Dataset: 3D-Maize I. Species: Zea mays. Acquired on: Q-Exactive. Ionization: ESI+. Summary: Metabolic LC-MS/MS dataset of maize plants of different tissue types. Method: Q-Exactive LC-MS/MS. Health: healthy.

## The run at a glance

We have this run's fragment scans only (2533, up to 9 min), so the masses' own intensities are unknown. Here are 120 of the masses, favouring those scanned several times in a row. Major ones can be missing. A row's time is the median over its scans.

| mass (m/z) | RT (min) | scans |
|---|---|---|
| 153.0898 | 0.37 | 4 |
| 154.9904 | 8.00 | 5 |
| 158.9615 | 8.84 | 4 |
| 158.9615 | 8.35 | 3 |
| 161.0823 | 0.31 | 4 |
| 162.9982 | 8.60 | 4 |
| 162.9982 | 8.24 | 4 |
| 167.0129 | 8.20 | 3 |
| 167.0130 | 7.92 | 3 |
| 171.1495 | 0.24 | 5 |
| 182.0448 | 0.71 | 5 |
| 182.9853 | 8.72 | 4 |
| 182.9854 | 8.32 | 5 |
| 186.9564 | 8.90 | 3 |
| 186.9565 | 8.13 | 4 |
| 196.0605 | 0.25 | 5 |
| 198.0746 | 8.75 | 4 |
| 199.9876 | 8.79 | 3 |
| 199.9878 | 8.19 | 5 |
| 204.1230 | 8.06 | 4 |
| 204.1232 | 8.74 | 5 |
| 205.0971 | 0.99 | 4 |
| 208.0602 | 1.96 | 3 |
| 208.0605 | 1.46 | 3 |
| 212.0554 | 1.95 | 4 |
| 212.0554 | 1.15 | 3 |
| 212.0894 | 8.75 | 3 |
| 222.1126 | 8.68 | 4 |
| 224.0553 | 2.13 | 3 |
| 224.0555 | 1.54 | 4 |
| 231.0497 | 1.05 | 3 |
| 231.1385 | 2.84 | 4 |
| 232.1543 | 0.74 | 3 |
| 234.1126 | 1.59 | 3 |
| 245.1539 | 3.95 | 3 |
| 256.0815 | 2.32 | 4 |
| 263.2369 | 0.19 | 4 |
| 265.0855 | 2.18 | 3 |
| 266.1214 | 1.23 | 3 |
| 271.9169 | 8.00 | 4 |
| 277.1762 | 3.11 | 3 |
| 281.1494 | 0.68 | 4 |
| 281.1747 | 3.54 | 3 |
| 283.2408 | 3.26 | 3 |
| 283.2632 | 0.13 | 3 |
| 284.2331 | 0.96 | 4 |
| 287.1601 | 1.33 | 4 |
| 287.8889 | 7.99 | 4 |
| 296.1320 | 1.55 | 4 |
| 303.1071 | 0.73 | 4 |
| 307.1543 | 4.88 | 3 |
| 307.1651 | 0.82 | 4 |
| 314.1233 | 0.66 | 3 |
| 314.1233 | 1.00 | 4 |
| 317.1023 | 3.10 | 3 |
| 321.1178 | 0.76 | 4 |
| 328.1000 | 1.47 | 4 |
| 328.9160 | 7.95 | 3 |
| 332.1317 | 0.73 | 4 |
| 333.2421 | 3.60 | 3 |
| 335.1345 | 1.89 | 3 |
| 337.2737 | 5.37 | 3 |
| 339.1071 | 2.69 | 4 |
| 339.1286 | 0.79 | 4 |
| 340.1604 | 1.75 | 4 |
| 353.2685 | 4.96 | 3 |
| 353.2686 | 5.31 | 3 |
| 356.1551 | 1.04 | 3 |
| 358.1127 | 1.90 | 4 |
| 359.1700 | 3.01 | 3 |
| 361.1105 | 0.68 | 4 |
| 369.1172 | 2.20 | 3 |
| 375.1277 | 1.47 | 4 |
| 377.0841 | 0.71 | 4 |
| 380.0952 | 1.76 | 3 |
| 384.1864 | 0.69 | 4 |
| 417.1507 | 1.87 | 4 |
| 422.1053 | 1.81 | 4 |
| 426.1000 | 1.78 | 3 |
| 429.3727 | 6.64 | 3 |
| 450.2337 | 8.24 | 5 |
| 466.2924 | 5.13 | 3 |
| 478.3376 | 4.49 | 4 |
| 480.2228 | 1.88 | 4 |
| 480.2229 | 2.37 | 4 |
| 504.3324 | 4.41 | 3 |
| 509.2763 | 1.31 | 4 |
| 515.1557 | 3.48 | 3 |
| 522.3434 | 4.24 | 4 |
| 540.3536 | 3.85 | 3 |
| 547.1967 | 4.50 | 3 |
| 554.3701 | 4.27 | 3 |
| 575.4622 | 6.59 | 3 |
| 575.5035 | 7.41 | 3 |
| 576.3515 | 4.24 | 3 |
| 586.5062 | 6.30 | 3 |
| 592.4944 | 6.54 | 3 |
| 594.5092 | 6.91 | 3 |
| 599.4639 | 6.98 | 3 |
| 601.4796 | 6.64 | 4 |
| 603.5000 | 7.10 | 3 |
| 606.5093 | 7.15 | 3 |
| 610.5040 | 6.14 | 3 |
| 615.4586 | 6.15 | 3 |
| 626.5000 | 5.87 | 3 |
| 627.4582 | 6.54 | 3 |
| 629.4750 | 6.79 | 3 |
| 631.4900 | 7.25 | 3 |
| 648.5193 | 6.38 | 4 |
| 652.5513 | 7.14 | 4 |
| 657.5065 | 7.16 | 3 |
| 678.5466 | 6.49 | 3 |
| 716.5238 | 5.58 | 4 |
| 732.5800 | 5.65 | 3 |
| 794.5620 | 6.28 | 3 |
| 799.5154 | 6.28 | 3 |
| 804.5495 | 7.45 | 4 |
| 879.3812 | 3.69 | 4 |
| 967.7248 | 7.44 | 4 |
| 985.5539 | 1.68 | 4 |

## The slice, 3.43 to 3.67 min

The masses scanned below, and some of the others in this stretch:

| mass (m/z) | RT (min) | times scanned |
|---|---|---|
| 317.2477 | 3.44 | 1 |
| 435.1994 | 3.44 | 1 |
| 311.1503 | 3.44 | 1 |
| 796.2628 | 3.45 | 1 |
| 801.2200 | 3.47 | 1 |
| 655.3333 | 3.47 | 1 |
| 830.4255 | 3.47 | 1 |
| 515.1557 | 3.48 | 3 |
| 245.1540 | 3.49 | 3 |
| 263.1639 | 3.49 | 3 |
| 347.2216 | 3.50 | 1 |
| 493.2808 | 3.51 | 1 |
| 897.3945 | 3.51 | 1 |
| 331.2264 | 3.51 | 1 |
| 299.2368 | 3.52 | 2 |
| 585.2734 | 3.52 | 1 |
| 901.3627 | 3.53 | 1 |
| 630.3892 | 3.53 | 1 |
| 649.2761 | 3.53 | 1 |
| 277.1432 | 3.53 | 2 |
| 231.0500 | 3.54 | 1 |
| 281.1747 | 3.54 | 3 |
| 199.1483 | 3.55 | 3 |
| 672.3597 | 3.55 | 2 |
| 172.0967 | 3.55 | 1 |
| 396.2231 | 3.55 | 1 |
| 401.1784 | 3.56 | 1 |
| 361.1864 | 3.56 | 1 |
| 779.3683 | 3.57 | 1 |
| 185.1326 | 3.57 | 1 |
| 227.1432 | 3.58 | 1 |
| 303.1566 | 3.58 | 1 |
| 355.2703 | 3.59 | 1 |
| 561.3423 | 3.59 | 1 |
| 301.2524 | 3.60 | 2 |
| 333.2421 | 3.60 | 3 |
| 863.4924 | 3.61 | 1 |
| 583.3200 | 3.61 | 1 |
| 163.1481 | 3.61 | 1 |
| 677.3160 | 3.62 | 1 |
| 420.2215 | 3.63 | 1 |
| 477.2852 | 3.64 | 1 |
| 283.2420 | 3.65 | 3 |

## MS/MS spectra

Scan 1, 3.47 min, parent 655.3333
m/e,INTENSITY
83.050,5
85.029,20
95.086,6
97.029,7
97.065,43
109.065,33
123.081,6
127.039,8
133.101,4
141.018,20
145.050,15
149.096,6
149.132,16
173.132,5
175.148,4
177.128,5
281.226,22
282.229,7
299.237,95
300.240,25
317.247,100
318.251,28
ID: Likely formula C33H50O13 ([M+H]+, ion C33H51O13+). Likely class: Steroids and steroid derivatives.
Peaks: 317.247: C21H33O2+; 299.237: C21H31O+; 281.226: C21H29+; 177.128: C12H17O+; 175.148: C13H19+; 173.132: C13H17+; 149.132: C11H17+; 149.096: C10H13O+; 145.050: C6H9O4+; 141.018: C6H5O4+; 133.101: C10H13+; 127.039: C6H7O3+; 123.081: C8H11O+; 109.065: C7H9O+; 97.065: C6H9O+; 97.029: C5H5O2+; 95.086: C7H11+; 85.029: C4H5O2+; 83.050: C5H7O+

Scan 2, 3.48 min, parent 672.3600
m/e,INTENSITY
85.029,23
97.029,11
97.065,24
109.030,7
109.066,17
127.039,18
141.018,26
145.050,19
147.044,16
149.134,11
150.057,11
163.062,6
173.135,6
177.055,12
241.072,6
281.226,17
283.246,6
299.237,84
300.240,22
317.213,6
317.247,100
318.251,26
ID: Elutes with scan 1, and together they fit one molecule, C33H50O13, as [M+H]+ there and [M+NH4]+ here. The ion is then C33H54NO13+.
Peaks: 317.247: C21H33O2+; 317.213: C20H29O3+; 299.237: C21H31O+; 281.226: C21H29+; 241.072: C11H13O6+; 177.055: C10H9O3+; 147.044: C9H7O2+; 145.050: C6H9O4+; 141.018: C6H5O4+; 127.039: C6H7O3+; 97.065: C6H9O+; 97.029: C5H5O2+; 85.029: C4H5O2+

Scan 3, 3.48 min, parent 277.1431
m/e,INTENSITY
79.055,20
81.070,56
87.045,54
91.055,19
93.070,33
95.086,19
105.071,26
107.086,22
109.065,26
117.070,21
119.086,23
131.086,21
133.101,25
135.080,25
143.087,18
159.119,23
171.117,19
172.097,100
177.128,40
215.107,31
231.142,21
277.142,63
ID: Losses from the precursor: C6H10O4 to 131.086. Low-mass fragments fit 171.117 C13H15+, 133.101 C10H13+, 131.086 C10H11+, 119.086 C9H11+, 117.070 C9H9+, 109.065 C7H9O+, 107.086 C8H11+, 95.086 C7H11+, 93.070 C7H9+, 91.055 C7H7+, 87.045 C4H7O2+, 81.070 C6H9+, 79.055 C6H7+. Commonly read as 91.055 (benzyl or tropylium), though other structures fit.

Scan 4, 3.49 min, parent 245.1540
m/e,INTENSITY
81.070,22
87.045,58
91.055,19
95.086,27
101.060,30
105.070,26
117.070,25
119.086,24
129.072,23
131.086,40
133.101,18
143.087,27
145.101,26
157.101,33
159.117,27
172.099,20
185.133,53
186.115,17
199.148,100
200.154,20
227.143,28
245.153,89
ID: Composition C16H21O2+; not identified further. Possibly formed in the source.
Peaks: 245.153: C16H21O2+ (precursor); 227.143: C16H19O+ loss of H2O; 199.148: C15H19+ loss of CH2O2; 185.133: C14H17+ loss of C2H4O2; 159.117: C12H15+ loss of C4H6O2; 157.101: C12H13+ loss of C4H8O2; 145.101: C11H13+; 133.101: C10H13+; 131.086: C10H11+; 119.086: C9H11+; 117.070: C9H9+; 105.070: C8H9+; 101.060: C5H9O2+; 95.086: C7H11+; 91.055: C7H7+; 87.045: C4H7O2+; 81.070: C6H9+

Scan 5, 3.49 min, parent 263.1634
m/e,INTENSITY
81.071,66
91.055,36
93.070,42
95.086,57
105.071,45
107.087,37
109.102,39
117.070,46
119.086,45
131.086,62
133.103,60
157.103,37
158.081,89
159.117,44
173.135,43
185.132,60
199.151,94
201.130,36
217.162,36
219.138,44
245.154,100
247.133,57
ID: Losses from the precursor: H2O to 245.154. Low-mass fragments fit 159.117 C12H15+, 131.086 C10H11+, 119.086 C9H11+, 117.070 C9H9+, 109.102 C8H13+, 95.086 C7H11+, 93.070 C7H9+, 91.055 C7H7+, 81.071 C6H9+. Commonly read as 91.055 (benzyl or tropylium), though other structures fit.

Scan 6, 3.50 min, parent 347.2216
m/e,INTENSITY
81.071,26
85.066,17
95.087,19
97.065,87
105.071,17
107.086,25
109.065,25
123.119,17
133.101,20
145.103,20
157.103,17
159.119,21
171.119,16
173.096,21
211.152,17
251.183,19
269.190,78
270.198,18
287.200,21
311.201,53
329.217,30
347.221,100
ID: Composition C21H31O4+; not identified further.

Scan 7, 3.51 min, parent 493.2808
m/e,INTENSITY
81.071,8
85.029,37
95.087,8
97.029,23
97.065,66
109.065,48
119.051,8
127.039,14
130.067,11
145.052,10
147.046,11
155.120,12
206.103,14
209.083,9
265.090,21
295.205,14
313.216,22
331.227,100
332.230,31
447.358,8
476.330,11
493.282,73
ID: Likely formula C27H40O8 ([M+H]+, ion C27H41O8+).
Possible structures for C27H40O8 [M+H]+ (probability): 0.30 Desoxycorticosterone glucoside, CC12CCC(=O)C=C1CCC1C2CCC2(C)C(C(=O)COC3OC(CO)C(O)C(O)C3O)CCC12; 0.08 CC=C1C(OC(=O)C(O)C(O)C(O)C(O)CO)CC2C3CCC4=CC(=O)CCC4(C)C3CCC12C; 0.07 CC12CCC(=O)C=C1CCC1C2CCC2(C)C(C(=O)COC(O)C(O)C(O)C(=O)CCO)CCC12; 0.55 other
Peaks: 493.282: C27H41O8+ (precursor); 331.227: C21H31O3+; 313.216: C21H29O2+; 295.205: C21H27O+; 127.039: C6H7O3+; 109.065: C7H9O+; 97.065: C6H9O+; 97.029: C5H5O2+; 85.029: C4H5O2+

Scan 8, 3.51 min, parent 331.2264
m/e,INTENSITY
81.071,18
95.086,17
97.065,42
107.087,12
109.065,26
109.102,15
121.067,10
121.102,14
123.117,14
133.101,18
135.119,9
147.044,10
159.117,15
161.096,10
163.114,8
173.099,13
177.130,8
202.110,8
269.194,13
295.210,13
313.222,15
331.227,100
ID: Composition C21H31O3+; not identified further.

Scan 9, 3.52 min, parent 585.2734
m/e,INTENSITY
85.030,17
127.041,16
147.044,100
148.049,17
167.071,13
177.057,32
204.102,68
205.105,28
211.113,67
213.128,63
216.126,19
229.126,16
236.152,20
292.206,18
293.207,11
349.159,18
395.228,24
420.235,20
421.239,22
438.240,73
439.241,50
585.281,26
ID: Low-mass fragments fit 167.071 C9H11O3+.

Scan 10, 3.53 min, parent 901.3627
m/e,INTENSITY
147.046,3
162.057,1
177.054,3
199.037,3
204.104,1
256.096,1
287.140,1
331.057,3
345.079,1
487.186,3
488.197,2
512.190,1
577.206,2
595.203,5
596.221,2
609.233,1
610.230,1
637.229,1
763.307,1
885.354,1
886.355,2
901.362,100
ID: Tentative composition C48H54N4NaO12+. This ion alone may not settle the call.
Peaks: 901.362: C48H54N4NaO12+ (precursor); 199.037: C10H8NaO3+; 177.054: C10H9O3+

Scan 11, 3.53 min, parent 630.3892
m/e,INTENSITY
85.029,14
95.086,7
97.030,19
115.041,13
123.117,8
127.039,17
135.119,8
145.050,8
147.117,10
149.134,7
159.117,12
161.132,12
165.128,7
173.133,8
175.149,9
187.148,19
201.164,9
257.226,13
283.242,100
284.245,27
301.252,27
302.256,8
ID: Low-mass fragments fit 173.133 C13H17+, 161.132 C12H17+, 159.117 C12H15+, 147.117 C11H15+, 123.117 C9H15+, 95.086 C7H11+, 85.029 C4H5O2+.

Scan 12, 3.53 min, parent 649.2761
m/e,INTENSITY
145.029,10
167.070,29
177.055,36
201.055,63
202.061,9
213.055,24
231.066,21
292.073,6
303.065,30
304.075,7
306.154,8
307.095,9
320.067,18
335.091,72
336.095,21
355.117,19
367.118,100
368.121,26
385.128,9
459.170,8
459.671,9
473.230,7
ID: Likely formula C35H40N2O10 ([M+H]+, ion C35H41N2O10+).
Possible structures for C35H40N2O10 [M+H]+ (probability): 0.10 COc1cc(C=CC(=O)NCCCCNC(=O)C=Cc2cc(OC)c3c(c2)C(CO)C(c2cc(OC)c(O)c(OC)c2)O3)ccc1O (in silico); 0.90 other
Peaks: 473.230: C25H33N2O7+; 385.128: C21H21O7+; 367.118: C21H19O6+; 355.117: C20H19O6+; 335.091: C20H15O5+; 320.067: C19H12O5+•; 306.154: C13H24NO7+; 303.065: C19H11O4+; 231.066: C13H11O4+; 213.055: C13H9O3+; 201.055: C12H9O3+; 177.055: C10H9O3+; 167.070: C9H11O3+; 145.029: C9H5O2+

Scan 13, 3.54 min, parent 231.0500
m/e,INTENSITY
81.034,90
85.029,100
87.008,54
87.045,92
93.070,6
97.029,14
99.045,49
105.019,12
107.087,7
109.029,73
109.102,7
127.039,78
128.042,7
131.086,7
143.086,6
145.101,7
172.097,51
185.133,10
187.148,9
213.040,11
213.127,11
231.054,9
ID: Tentative composition C9H11O7+.
Peaks: 213.040: C9H9O6+ loss of H2O; 127.039: C6H7O3+; 109.029: C6H5O2+; 105.019: C3H5O4+; 99.045: C5H7O2+; 97.029: C5H5O2+; 87.045: C4H7O2+; 87.008: C3H3O3+; 85.029: C4H5O2+; 81.034: C5H5O+

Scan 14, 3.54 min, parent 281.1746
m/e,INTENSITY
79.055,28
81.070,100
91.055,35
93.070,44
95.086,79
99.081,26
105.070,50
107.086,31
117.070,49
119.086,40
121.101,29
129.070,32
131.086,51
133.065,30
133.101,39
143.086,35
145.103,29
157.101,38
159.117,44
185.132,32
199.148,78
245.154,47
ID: Level 3: C16H24O4 | [M+H]+ | 12,15-dihydroxy-7-methyl-8-oxabicyclo[11.3.0]hexadeca-2,10-dien-9-one or isomer | C1(O)CC2C=CCCCC(C)OC(=O)C=CC(O)C2C1. (Phenylpropanoids and polyketides / Macrolides and analogues).
Peaks: 245.154: C16H21O2+ loss of 2 H2O; 199.148: C15H19+; 185.132: C14H17+; 159.117: C12H15+; 143.086: C11H11+; 133.101: C10H13+; 133.065: C9H9O+; 131.086: C10H11+; 129.070: C10H9+; 121.101: C9H13+; 119.086: C9H11+; 117.070: C9H9+; 107.086: C8H11+; 105.070: C8H9+; 99.081: C6H11O+; 95.086: C7H11+; 93.070: C7H9+; 91.055: C7H7+; 81.070: C6H9+; 79.055: C6H7+

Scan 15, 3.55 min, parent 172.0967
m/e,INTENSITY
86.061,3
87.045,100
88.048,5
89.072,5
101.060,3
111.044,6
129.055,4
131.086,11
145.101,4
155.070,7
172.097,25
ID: Composition C8H14NO3+; not identified further.
Peaks: 172.097: C8H14NO3+ (precursor); 155.070: C8H11O3+ loss of NH3; 129.055: C6H9O3+ loss of C2H5N; 111.044: C6H7O2+ loss of C2H7NO; 87.045: C4H7O2+ loss of C4H7NO

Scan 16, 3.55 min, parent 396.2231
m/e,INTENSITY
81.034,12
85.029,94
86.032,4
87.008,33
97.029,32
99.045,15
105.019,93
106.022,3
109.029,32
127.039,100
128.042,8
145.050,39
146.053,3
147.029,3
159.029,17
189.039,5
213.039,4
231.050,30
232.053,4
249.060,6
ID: Likely formula C17H30O9 ([M+NH4]+, ion C17H34NO9+). Likely class: Fatty Acyls.
Possible structures for C17H30O9 [M+NH4]+ (probability): 0.17 CCCCCCCCOC1OC(COC(=O)CC(=O)O)C(O)C(O)C1O (in silico); 0.83 other
Peaks: 189.039: C7H9O6+; 159.029: C6H7O5+; 145.050: C6H9O4+; 127.039: C6H7O3+; 109.029: C6H5O2+; 105.019: C3H5O4+; 99.045: C5H7O2+; 97.029: C5H5O2+; 87.008: C3H3O3+; 85.029: C4H5O2+; 81.034: C5H5O+

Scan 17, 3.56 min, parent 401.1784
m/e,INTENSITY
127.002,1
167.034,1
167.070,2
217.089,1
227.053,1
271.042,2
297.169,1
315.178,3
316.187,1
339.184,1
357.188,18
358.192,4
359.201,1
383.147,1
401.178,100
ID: Elutes with scan 16, and the two masses fit one molecule, C17H30O9, as [M+NH4]+ there and [M+Na]+ here. The ion is then C17H30NaO9+.
Possible structures for C17H30O9 [M+Na]+ (probability): 0.20 CCCCCCCCOC1OC(COC(=O)CC(=O)O)C(O)C(O)C1O (in silico); 0.80 other
Peaks: 401.178: C17H30NaO9+ (precursor); 357.188: C16H30NaO7+ loss of CO2; 315.178: C14H28NaO6+ loss of C3H2O3; 297.169: C14H26NaO5+; 271.042: C9H12NaO8+; 227.053: C8H12NaO6+; 167.070: C9H11O3+

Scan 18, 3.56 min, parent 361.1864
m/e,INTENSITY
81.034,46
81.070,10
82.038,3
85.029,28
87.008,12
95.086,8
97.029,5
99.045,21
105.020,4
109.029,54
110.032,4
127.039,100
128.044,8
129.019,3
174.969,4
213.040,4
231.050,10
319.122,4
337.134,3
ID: Comes out with scan 16, and together they fit one molecule, C17H30O9, as [M+NH4]+ there and [M+H-H2O]+ here. That would make the ion C17H29O8+.
Peaks: 231.050: C9H11O7+; 127.039: C6H7O3+; 109.029: C6H5O2+; 99.045: C5H7O2+; 97.029: C5H5O2+; 95.086: C7H11+; 87.008: C3H3O3+; 85.029: C4H5O2+; 81.070: C6H9+; 81.034: C5H5O+

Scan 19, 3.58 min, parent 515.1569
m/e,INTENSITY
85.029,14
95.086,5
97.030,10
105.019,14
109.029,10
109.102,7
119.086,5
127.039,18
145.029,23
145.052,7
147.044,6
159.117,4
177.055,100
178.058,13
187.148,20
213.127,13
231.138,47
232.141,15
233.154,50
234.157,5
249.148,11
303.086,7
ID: Likely formula C26H26O11 ([M+H]+, ion C26H27O11+).
Peaks: 303.086: C16H15O6+; 249.148: C15H21O3+; 233.154: C15H21O2+; 231.138: C15H19O2+; 213.127: C15H17O+; 187.148: C14H19+; 177.055: C10H9O3+; 159.117: C12H15+; 147.044: C9H7O2+; 145.029: C9H5O2+; 127.039: C6H7O3+; 119.086: C9H11+; 109.102: C8H13+; 109.029: C6H5O2+; 105.019: C3H5O4+; 95.086: C7H11+; 85.029: C4H5O2+

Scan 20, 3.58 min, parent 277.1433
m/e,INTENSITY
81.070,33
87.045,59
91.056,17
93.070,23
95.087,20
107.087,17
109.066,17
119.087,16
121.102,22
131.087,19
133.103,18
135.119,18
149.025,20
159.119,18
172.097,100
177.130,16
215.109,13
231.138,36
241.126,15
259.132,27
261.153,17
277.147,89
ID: Losses from the precursor: H2O to 259.132, CH2O2 to 231.138. Low-mass fragments fit 121.102 C9H13+, 93.070 C7H9+, 87.045 C4H7O2+, 81.070 C6H9+.

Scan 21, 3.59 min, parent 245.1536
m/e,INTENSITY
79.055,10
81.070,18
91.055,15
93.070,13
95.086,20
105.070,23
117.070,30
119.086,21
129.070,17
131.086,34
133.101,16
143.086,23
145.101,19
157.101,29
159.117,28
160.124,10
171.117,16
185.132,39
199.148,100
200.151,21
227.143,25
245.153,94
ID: Comes out with scan 14, and together they fit one molecule, C16H24O4, as [M+H]+ there and [M+H-2H2O]+ here. So this ion is probably C16H21O2+.
Peaks: 245.153: C16H21O2+ (precursor); 227.143: C16H19O+ loss of H2O; 199.148: C15H19+ loss of CH2O2; 185.132: C14H17+ loss of C2H4O2; 171.117: C13H15+ loss of C3H6O2; 159.117: C12H15+ loss of C4H6O2; 157.101: C12H13+ loss of C4H8O2; 145.101: C11H13+; 143.086: C11H11+; 133.101: C10H13+; 131.086: C10H11+; 129.070: C10H9+; 119.086: C9H11+; 117.070: C9H9+; 105.070: C8H9+; 95.086: C7H11+; 93.070: C7H9+; 91.055: C7H7+; 81.070: C6H9+; 79.055: C6H7+

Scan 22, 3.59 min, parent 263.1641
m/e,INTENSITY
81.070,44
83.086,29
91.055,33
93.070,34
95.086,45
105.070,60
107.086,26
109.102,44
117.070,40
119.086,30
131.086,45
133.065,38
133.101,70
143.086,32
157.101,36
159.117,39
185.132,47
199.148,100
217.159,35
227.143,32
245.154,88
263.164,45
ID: Composition C16H23O3+; not identified further.
Peaks: 263.164: C16H23O3+ (precursor); 245.154: C16H21O2+ loss of H2O; 227.143: C16H19O+ loss of 2 H2O; 217.159: C15H21O+ loss of CH2O2; 199.148: C15H19+ loss of CH2O2 + H2O; 185.132: C14H17+ loss of C2H6O3; 159.117: C12H15+; 157.101: C12H13+; 143.086: C11H11+; 133.101: C10H13+; 133.065: C9H9O+; 131.086: C10H11+; 119.086: C9H11+; 117.070: C9H9+; 109.102: C8H13+; 107.086: C8H11+; 105.070: C8H9+; 95.086: C7H11+; 93.070: C7H9+; 91.055: C7H7+; 83.086: C6H11+; 81.070: C6H9+

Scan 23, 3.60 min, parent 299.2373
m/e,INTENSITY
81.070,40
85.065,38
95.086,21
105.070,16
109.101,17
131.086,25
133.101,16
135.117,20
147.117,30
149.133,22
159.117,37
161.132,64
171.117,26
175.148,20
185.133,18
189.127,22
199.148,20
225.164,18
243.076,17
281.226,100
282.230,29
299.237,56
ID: Precursor ion composition C21H31O+; no structure assigned.
Peaks: 299.237: C21H31O+ (precursor); 281.226: C21H29+ loss of H2O; 225.164: C17H21+ loss of C4H10O; 199.148: C15H19+; 189.127: C13H17O+; 185.133: C14H17+; 175.148: C13H19+; 171.117: C13H15+; 161.132: C12H17+; 159.117: C12H15+; 149.133: C11H17+; 147.117: C11H15+; 135.117: C10H15+; 133.101: C10H13+; 131.086: C10H11+; 109.101: C8H13+; 105.070: C8H9+; 95.086: C7H11+; 85.065: C5H9O+; 81.070: C6H9+

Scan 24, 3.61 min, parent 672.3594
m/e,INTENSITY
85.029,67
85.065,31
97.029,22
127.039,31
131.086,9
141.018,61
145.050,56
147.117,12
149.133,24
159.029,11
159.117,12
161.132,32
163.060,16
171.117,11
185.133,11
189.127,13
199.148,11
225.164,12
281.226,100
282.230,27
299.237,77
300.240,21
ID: Elutes with scan 1, and together they fit one molecule, C33H50O13, as [M+H]+ there and [M+NH4]+ here. The ion is then C33H54NO13+.
Peaks: 299.237: C21H31O+; 281.226: C21H29+; 225.164: C17H21+; 199.148: C15H19+; 189.127: C13H17O+; 185.133: C14H17+; 171.117: C13H15+; 163.060: C6H11O5+; 161.132: C12H17+; 159.117: C12H15+; 159.029: C6H7O5+; 149.133: C11H17+; 147.117: C11H15+; 145.050: C6H9O4+; 141.018: C6H5O4+; 131.086: C10H11+; 127.039: C6H7O3+; 97.029: C5H5O2+; 85.065: C5H9O+; 85.029: C4H5O2+

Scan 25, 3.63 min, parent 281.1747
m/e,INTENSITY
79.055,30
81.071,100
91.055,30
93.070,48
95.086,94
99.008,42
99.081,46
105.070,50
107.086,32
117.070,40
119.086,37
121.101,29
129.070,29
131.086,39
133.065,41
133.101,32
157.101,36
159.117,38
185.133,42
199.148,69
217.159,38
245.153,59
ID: C16H24O4, seen as [M+H]+. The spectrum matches 12,15-dihydroxy-7-methyl-8-oxabicyclo[11.3.0]hexadeca-2,10-dien-9-one, CC1CCCC=CC2CC(O)CC2C(O)C=CC(=O)O1 (MSI level 2). (Phenylpropanoids and polyketides > Macrolides and analogues).
Peaks: 245.153: C16H21O2+ loss of 2 H2O; 217.159: C15H21O+ loss of CH2O2 + H2O; 199.148: C15H19+; 185.133: C14H17+; 159.117: C12H15+; 133.101: C10H13+; 133.065: C9H9O+; 131.086: C10H11+; 129.070: C10H9+; 121.101: C9H13+; 119.086: C9H11+; 117.070: C9H9+; 107.086: C8H11+; 105.070: C8H9+; 99.081: C6H11O+; 99.008: C4H3O3+; 95.086: C7H11+; 93.070: C7H9+; 91.055: C7H7+; 81.071: C6H9+; 79.055: C6H7+

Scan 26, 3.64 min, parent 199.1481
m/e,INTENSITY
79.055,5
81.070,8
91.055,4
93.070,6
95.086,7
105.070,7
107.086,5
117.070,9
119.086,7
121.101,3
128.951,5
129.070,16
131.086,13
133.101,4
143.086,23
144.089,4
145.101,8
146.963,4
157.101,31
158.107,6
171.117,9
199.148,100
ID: Composition C15H19+; not identified further. Possibly formed in the source.
Peaks: 199.148: C15H19+ (precursor); 171.117: C13H15+ loss of C2H4; 157.101: C12H13+ loss of C3H6; 145.101: C11H13+ loss of C4H6; 143.086: C11H11+ loss of C4H8; 133.101: C10H13+ loss of C5H6; 131.086: C10H11+ loss of C5H8; 129.070: C10H9+ loss of C5H10; 121.101: C9H13+ loss of C6H6; 119.086: C9H11+ loss of C6H8; 117.070: C9H9+ loss of C6H10; 107.086: C8H11+ loss of C7H8; 105.070: C8H9+ loss of C7H10; 95.086: C7H11+; 93.070: C7H9+; 91.055: C7H7+; 81.070: C6H9+; 79.055: C6H7+

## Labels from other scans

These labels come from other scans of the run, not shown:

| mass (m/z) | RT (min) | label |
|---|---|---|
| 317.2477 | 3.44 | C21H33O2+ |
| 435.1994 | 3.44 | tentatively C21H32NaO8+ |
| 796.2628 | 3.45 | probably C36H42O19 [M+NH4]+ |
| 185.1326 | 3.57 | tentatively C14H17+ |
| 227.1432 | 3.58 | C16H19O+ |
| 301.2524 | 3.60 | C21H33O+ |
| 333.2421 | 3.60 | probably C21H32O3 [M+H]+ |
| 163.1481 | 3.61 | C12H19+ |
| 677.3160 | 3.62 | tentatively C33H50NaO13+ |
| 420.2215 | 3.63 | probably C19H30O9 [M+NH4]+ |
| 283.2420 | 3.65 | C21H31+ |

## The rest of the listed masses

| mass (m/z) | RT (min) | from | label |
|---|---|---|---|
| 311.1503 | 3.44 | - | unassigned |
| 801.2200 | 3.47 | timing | probably [M+Na]+ of the molecule that gives 796.2628 (C36H42O19) |
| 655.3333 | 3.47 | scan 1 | probably C33H50O13 [M+H]+ |
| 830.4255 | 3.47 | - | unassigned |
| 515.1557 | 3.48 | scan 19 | probably C26H26O11 [M+H]+ |
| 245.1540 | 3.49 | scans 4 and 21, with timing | probably [M+H-2H2O]+ of the molecule that gives 281.1747 (C16H24O4) |
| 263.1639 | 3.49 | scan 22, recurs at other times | C16H23O3+ (perhaps background, or a peak's tail) |
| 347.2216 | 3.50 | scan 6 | probably C21H31O4+ |
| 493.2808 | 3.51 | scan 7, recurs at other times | probably C27H40O8 [M+H]+ (perhaps background, or a peak's tail) |
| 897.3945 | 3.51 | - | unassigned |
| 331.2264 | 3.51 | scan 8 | probably C21H31O3+ |
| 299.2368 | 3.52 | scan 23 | C21H31O+ |
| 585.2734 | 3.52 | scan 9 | unassigned |
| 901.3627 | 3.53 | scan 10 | tentatively C48H54N4NaO12+ |
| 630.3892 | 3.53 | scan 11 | unassigned |
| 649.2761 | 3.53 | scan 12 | probably C35H40N2O10 [M+H]+ |
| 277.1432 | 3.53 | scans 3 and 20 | unassigned |
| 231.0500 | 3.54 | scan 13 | tentatively C9H11O7+ |
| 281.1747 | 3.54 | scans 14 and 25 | putatively 12,15-dihydroxy-7-methyl-8-oxabicyclo[11.3.0]hexadeca-2,10-dien-9-one, C16H24O4 [M+H]+ |
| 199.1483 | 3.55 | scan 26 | C15H19+ |
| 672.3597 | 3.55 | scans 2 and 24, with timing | probably [M+NH4]+ of the molecule that gives 655.3333 (C33H50O13) |
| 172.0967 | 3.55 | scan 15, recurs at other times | C8H14NO3+ (perhaps background, or a peak's tail) |
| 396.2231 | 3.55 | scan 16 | probably C17H30O9 [M+NH4]+ |
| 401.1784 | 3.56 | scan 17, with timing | probably [M+Na]+ of the molecule that gives 396.2231 (C17H30O9) |
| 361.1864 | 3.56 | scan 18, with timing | probably [M+H-H2O]+ of the molecule that gives 396.2231 (C17H30O9) |
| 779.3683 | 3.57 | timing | probably [2M+Na]+ of the molecule that gives 396.2231 (C17H30O9) |
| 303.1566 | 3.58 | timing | probably [M+Na]+ of the molecule that gives 281.1747 (C16H24O4) |
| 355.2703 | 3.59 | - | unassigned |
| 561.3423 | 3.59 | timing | probably [2M+H]+ of the molecule that gives 281.1747 (C16H24O4) |
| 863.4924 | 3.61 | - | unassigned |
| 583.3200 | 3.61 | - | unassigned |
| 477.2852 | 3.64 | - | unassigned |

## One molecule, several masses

- At 3.45 min, 2 masses probably come from one molecule, C36H42O19: 796.2628 [M+NH4]+ and 801.2200 [M+Na]+.
- At 3.47 min, 2 masses probably come from one molecule, C33H50O13: 655.3333 [M+H]+ and 672.3597 [M+NH4]+.
- At 3.54 min, 4 masses probably come from one molecule, putatively 12,15-dihydroxy-7-methyl-8-oxabicyclo[11.3.0]hexadeca-2,10-dien-9-one (C16H24O4): 281.1747 [M+H]+, 303.1566 [M+Na]+, 245.1540 [M+H-2H2O]+ and 561.3423 [2M+H]+.
- At 3.55 min, 4 masses probably come from one molecule, C17H30O9: 396.2231 [M+NH4]+, 401.1784 [M+Na]+, 361.1864 [M+H-H2O]+ and 779.3683 [2M+Na]+.